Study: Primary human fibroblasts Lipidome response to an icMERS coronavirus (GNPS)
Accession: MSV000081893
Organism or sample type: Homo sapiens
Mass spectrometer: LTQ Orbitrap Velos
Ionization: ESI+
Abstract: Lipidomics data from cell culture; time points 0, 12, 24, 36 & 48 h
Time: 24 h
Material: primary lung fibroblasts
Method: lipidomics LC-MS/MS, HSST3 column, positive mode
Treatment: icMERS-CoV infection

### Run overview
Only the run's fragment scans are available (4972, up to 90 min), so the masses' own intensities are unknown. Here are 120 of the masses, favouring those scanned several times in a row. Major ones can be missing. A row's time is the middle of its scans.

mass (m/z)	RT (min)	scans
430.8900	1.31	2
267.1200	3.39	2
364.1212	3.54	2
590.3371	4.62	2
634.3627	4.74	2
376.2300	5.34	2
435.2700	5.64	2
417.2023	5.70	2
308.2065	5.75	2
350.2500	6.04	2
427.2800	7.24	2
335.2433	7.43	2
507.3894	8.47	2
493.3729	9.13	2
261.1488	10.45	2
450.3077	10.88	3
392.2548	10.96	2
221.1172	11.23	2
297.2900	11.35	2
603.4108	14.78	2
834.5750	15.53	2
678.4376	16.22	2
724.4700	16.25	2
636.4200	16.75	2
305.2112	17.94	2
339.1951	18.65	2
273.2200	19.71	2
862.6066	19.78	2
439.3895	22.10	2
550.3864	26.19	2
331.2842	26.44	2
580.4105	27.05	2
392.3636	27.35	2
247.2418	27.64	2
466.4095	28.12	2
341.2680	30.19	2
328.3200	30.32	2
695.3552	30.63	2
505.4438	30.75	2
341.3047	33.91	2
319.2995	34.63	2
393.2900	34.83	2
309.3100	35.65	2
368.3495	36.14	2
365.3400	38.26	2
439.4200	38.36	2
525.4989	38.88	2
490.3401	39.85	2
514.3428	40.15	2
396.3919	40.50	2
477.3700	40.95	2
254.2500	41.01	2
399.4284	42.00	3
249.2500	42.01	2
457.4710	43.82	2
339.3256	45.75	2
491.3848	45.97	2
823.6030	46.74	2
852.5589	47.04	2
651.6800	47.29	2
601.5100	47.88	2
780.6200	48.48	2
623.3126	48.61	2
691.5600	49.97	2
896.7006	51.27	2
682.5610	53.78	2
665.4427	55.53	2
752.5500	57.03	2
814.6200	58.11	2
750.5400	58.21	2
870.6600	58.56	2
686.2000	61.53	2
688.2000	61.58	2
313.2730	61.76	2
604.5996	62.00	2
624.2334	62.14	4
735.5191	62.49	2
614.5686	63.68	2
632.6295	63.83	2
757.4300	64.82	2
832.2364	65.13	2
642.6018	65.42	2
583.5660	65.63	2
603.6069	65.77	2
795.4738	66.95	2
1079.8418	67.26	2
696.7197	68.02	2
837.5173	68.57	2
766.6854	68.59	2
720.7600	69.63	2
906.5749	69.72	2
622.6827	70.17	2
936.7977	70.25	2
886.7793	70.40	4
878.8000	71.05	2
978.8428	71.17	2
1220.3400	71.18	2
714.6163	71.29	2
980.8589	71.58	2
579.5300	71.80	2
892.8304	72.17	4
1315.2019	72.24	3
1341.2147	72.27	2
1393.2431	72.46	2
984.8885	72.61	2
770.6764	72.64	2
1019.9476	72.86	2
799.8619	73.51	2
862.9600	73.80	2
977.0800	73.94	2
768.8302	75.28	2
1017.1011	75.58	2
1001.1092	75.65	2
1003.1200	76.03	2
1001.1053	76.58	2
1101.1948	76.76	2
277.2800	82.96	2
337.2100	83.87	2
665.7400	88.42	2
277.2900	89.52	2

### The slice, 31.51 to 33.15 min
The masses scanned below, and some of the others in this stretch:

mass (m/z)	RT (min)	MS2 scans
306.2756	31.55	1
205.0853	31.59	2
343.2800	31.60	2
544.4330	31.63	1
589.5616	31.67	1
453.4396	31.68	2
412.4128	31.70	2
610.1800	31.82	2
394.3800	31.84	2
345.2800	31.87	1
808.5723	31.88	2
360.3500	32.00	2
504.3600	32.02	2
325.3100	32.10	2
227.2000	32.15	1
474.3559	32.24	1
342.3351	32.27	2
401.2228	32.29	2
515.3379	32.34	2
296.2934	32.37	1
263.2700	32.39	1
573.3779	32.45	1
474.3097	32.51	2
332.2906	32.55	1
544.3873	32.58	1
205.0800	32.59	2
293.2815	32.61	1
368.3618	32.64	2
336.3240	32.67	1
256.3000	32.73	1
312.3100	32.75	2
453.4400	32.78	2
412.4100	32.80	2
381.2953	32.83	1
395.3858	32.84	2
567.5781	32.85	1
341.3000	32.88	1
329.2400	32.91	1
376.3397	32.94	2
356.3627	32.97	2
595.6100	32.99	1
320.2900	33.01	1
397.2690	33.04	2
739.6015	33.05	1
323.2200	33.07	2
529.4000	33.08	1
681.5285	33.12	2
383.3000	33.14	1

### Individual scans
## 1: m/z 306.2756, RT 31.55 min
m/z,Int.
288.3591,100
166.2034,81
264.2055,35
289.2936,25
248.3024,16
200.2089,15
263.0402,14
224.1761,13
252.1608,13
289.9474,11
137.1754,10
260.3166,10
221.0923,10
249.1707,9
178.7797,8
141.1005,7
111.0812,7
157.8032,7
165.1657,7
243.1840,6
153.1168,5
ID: Tentative composition C18H37NNaO+. Another ion of the same compound would help confirm this.

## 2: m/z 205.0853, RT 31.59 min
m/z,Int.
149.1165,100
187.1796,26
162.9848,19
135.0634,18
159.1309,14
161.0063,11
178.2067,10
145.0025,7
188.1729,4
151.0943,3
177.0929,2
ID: The ion is C12H13O3+. A better scan would help confirm this. Some main peaks are unassigned, so the spectrum may be mixed.

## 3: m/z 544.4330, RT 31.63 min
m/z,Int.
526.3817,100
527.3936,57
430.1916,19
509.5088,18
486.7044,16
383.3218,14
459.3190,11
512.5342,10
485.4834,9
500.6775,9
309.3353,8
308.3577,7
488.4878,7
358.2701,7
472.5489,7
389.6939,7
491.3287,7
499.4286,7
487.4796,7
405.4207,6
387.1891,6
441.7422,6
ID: Tentative composition C34H58NO4+. A better scan would help confirm this.

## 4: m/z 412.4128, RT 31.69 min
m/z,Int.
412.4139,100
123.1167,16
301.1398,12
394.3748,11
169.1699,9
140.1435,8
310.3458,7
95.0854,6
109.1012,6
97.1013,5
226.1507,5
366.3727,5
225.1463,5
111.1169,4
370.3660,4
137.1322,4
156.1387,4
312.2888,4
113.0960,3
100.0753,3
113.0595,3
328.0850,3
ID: Tentative composition C26H54NO2+. A better scan would help confirm this. (p = 0.77).
Assigned peaks: 95.0854: C7H11+; 97.1013: C7H13+; 100.0753: C5H10NO+; 109.1012: C8H13+; 111.1169: C8H15+; 113.0595: C6H9O2+; 113.0960: C7H13O+; 123.1167: C9H15+; 137.1322: C10H17+; 140.1435: C9H18N+; 156.1387: C9H18NO+; 310.3458: C21H44N+; 312.2888: C19H38NO2+; 366.3727: C24H48NO+ (C2H6O lost); 370.3660: C23H48NO2+ (C3H6 lost); 412.4139: C26H54NO2+ (precursor)

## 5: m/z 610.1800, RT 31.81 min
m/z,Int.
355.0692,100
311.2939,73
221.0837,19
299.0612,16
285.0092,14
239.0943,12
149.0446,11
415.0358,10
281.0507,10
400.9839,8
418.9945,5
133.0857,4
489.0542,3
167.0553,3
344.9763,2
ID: Likely siloxane background ion. (p = 0.95)

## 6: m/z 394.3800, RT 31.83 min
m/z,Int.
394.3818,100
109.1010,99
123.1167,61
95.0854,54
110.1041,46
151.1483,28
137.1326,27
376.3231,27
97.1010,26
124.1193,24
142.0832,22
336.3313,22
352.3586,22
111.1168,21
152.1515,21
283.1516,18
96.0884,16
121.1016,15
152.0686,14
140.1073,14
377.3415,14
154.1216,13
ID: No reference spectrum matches. Formula: undetermined. Small ions: 151.1483 C11H19+, 137.1326 C10H17+, 121.1016 C9H13+, 111.1168 C8H15+, 97.1010 C7H13+.

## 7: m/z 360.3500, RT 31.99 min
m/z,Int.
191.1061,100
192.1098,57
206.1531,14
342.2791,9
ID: Tentative composition C21H46NO3+. A better scan would help confirm this.

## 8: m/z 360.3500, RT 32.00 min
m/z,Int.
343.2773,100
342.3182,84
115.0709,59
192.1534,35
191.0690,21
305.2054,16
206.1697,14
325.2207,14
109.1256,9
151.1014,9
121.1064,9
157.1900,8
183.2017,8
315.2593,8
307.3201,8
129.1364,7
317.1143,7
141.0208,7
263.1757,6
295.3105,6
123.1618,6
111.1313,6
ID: Tentative composition C21H46NO3+. A better scan would help confirm this.

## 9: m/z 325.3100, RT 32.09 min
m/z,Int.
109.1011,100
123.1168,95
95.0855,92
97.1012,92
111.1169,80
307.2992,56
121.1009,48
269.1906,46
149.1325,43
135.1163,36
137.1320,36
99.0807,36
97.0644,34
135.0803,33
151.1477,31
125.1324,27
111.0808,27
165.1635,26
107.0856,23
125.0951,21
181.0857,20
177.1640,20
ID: C21H41O2+; most likely C21H40O2 as [M+H]+. No structure assigned. (p = 0.87).
Assigned peaks: 95.0855: C7H11+; 97.0644: C6H9O+; 97.1012: C7H13+; 99.0807: C6H11O+; 107.0856: C8H11+; 109.1011: C8H13+; 111.0808: C7H11O+; 111.1169: C8H15+; 121.1009: C9H13+; 123.1168: C9H15+; 125.0951: C8H13O+; 125.1324: C9H17+; 135.1163: C10H15+; 137.1320: C10H17+; 149.1325: C11H17+; 151.1477: C11H19+; 165.1635: C12H21+; 177.1640: C13H21+; 307.2992: C21H39O+ (H2O lost)

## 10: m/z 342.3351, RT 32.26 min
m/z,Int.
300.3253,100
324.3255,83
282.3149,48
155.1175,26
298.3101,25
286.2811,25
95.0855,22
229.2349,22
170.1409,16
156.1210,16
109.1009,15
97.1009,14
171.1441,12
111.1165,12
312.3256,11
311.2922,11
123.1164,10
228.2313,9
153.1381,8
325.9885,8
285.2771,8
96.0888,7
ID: C21H44NO2+; most likely C21H43NO2 as [M+H]+. No structure assigned. (p = 0.93).
Assigned peaks: 95.0855: C7H11+; 97.1009: C7H13+; 109.1009: C8H13+; 111.1165: C8H15+; 123.1164: C9H15+; 228.2313: C14H30NO+; 282.3149: C19H40N+ (C2H4O2 lost); 285.2771: C18H37O2+ (C3H7N lost); 298.3101: C19H40NO+ (C2H4O lost); 300.3253: C19H42NO+ (C2H2O lost); 311.2922: C20H39O2+ (CH5N lost); 312.3256: C20H42NO+ (CH2O lost); 324.3255: C21H42NO+ (H2O lost)

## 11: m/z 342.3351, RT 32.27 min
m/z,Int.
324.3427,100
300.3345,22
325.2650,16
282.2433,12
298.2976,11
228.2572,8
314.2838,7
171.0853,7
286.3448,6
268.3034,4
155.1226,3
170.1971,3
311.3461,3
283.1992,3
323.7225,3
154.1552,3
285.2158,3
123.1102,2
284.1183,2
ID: The ion is C21H44NO2+. A better scan would help confirm this. Some main peaks are unassigned, so the spectrum may be mixed.

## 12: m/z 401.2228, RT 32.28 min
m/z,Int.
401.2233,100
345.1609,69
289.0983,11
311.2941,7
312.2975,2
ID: Tentative composition C24H30N2NaO2+. Another ion of the same compound would help confirm this.

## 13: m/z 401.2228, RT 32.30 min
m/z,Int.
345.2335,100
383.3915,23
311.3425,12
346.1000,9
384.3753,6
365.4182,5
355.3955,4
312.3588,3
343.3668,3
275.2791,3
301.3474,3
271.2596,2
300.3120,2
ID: Tentative composition C24H30N2NaO2+. Another ion of the same compound would help confirm this. (p = 0.74)

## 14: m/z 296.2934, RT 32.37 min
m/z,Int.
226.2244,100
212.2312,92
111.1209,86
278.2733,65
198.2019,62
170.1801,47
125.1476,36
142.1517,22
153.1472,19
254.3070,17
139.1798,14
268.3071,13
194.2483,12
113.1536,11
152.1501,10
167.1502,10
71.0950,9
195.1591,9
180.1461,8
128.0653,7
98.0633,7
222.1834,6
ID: Tentative composition C19H38NO+. A better scan would help confirm this. Some main peaks are unassigned, so the spectrum may be mixed.

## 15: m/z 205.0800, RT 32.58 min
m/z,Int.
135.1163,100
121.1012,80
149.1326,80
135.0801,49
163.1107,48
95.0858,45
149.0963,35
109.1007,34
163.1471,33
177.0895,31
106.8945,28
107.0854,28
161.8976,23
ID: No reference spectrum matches. Formula: undetermined.

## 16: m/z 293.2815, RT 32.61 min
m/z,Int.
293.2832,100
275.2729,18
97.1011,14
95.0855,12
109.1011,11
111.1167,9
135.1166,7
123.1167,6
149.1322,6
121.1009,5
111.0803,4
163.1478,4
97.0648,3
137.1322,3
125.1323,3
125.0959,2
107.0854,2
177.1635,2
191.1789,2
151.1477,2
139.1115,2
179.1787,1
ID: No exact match. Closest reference: Lactobacillic acid, CCCCCCC1CC1CCCCCCCCCC(=O)O ([M+H-H2O]+ 279.2682), shifted by +14.0157 (+CH2). Ion formula C20H37O+. Probably one more CH2 (methylated form or homolog); the site is not known.
Assigned peaks: 95.0855: C7H11+; 97.0648: C6H9O+; 97.1011: C7H13+; 107.0854: C8H11+; 109.1011: C8H13+; 111.0803: C7H11O+; 111.1167: C8H15+; 121.1009: C9H13+; 123.1167: C9H15+; 125.0959: C8H13O+; 125.1323: C9H17+; 135.1166: C10H15+; 137.1322: C10H17+; 139.1115: C9H15O+; 149.1322: C11H17+; 151.1477: C11H19+; 163.1478: C12H19+; 177.1635: C13H21+; 179.1787: C13H23+; 191.1789: C14H23+; 275.2729: C20H35+ (H2O lost); 293.2832: C20H37O+ (precursor)

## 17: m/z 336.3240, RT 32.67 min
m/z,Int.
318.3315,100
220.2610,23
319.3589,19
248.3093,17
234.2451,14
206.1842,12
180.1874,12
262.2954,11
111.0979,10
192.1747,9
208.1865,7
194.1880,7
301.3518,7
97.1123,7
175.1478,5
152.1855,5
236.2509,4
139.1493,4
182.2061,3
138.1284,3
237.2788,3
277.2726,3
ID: Tentative composition C22H42NO+. A better scan would help confirm this.

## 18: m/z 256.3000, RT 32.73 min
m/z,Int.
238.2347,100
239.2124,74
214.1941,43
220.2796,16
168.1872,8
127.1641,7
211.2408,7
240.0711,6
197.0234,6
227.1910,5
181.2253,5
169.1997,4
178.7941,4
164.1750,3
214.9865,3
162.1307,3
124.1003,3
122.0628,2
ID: Tentative composition C17H38N+. A better scan would help confirm this. Some main peaks are unassigned, so the spectrum may be mixed.

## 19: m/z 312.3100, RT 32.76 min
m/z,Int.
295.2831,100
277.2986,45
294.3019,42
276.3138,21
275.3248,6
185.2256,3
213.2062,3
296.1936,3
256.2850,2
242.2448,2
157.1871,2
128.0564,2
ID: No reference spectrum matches. Formula: undetermined. Neutral losses: NH3 to 295.2831, H2O to 294.3019.

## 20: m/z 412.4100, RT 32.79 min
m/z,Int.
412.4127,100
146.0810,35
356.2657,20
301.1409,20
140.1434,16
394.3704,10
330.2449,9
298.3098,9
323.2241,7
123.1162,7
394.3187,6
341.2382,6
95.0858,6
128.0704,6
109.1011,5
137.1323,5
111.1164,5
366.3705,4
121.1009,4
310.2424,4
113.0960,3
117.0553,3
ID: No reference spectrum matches. Formula: undetermined. Neutral losses: C2H6O to 366.3705. Small ions: 146.0810 C6H12NO3+, 140.1434 C9H18N+, 111.1164 C8H15+, 95.0858 C7H11+.

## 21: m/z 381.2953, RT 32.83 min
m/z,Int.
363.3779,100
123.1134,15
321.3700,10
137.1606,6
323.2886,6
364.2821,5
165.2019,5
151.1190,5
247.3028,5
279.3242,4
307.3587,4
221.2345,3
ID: Tentative composition C21H42NaO4+. A better scan would help confirm this.

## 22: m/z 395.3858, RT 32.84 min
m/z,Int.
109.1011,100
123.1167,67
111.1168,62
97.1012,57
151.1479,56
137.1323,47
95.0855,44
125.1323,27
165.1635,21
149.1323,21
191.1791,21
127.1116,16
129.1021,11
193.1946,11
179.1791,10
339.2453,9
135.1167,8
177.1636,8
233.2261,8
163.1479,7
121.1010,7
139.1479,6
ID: Ion C26H51O2+; neutral C26H50O2, RDBE 2; structure open.
Assigned peaks: 95.0855: C7H11+; 97.1012: C7H13+; 109.1011: C8H13+; 111.1168: C8H15+; 121.1010: C9H13+; 123.1167: C9H15+; 125.1323: C9H17+; 127.1116: C8H15O+; 135.1167: C10H15+; 137.1323: C10H17+; 139.1479: C10H19+; 149.1323: C11H17+; 151.1479: C11H19+; 163.1479: C12H19+; 165.1635: C12H21+; 177.1636: C13H21+; 179.1791: C13H23+; 191.1791: C14H23+; 193.1946: C14H25+

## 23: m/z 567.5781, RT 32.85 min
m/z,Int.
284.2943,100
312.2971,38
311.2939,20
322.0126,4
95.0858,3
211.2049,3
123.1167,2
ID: The ion is C36H75N2O2+. (p = 0.94).
Assigned peaks: 284.2943: C18H38NO+; 311.2939: C20H39O2+

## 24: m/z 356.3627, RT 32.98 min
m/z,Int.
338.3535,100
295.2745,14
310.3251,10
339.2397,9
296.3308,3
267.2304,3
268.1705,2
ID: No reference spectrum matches. Formula candidates: C21H46N3O+, score 0.19. Neutral losses: H2O to 338.3535.

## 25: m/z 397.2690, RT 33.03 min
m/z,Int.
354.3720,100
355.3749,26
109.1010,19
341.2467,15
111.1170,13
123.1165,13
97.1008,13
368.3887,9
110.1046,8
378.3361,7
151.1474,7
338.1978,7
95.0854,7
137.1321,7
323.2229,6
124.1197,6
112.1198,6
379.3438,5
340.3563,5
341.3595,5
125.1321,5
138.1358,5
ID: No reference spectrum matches. Formula: undetermined. Small ions: 125.1321 C9H17+, 111.1170 C8H15+, 97.1008 C7H13+.

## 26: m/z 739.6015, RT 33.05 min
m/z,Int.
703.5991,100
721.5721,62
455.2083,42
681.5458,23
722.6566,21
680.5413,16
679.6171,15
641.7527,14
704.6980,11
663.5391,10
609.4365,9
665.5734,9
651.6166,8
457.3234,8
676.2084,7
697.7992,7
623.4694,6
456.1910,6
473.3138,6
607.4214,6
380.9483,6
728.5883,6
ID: Tentative composition C42H84NaO8+. Another ion of the same compound would help confirm this.

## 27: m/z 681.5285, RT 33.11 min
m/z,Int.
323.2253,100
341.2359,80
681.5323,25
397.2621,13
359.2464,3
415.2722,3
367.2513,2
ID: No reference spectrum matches. Formula candidates: C37H75N2NaO5P+, score 0.29.

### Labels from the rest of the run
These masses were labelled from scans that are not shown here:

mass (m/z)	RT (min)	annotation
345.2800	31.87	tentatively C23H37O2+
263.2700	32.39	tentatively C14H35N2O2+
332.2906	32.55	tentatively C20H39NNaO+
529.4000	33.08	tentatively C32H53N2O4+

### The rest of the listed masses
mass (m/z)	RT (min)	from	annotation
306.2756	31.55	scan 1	tentatively C18H37NNaO+
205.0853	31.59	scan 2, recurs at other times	probably C12H13O3+ (the spectrum may be mixed) (perhaps background, or a peak's tail)
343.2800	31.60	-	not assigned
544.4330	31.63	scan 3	tentatively C34H58NO4+
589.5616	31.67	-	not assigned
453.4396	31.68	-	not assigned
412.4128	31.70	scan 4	tentatively C26H54NO2+
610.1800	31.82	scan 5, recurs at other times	probably a siloxane background ion (perhaps background, or a peak's tail)
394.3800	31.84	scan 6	not assigned
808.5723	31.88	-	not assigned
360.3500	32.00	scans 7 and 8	tentatively C21H46NO3+
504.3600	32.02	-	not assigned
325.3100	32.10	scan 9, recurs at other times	probably C21H40O2 [M+H]+ (perhaps background, or a peak's tail)
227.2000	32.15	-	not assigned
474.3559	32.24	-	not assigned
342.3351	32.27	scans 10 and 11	probably C21H43NO2 [M+H]+
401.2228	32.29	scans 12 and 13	tentatively C24H30N2NaO2+
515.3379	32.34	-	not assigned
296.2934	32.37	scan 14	tentatively C19H38NO+ (the spectrum may be mixed)
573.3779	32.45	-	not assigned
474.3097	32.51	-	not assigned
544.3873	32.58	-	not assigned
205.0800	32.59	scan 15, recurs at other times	not assigned (perhaps background, or a peak's tail)
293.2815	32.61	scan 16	C20H37O+
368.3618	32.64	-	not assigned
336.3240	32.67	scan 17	tentatively C22H42NO+
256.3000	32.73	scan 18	tentatively C17H38N+ (the spectrum may be mixed)
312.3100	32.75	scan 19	not assigned
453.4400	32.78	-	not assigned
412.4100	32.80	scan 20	not assigned
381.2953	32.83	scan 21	tentatively C21H42NaO4+
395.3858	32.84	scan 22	C26H51O2+
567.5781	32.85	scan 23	C36H75N2O2+
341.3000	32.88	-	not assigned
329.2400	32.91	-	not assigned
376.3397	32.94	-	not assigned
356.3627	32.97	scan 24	not assigned
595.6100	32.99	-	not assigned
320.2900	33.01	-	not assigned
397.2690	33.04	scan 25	not assigned
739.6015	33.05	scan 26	tentatively C42H84NaO8+
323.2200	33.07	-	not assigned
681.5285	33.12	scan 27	not assigned
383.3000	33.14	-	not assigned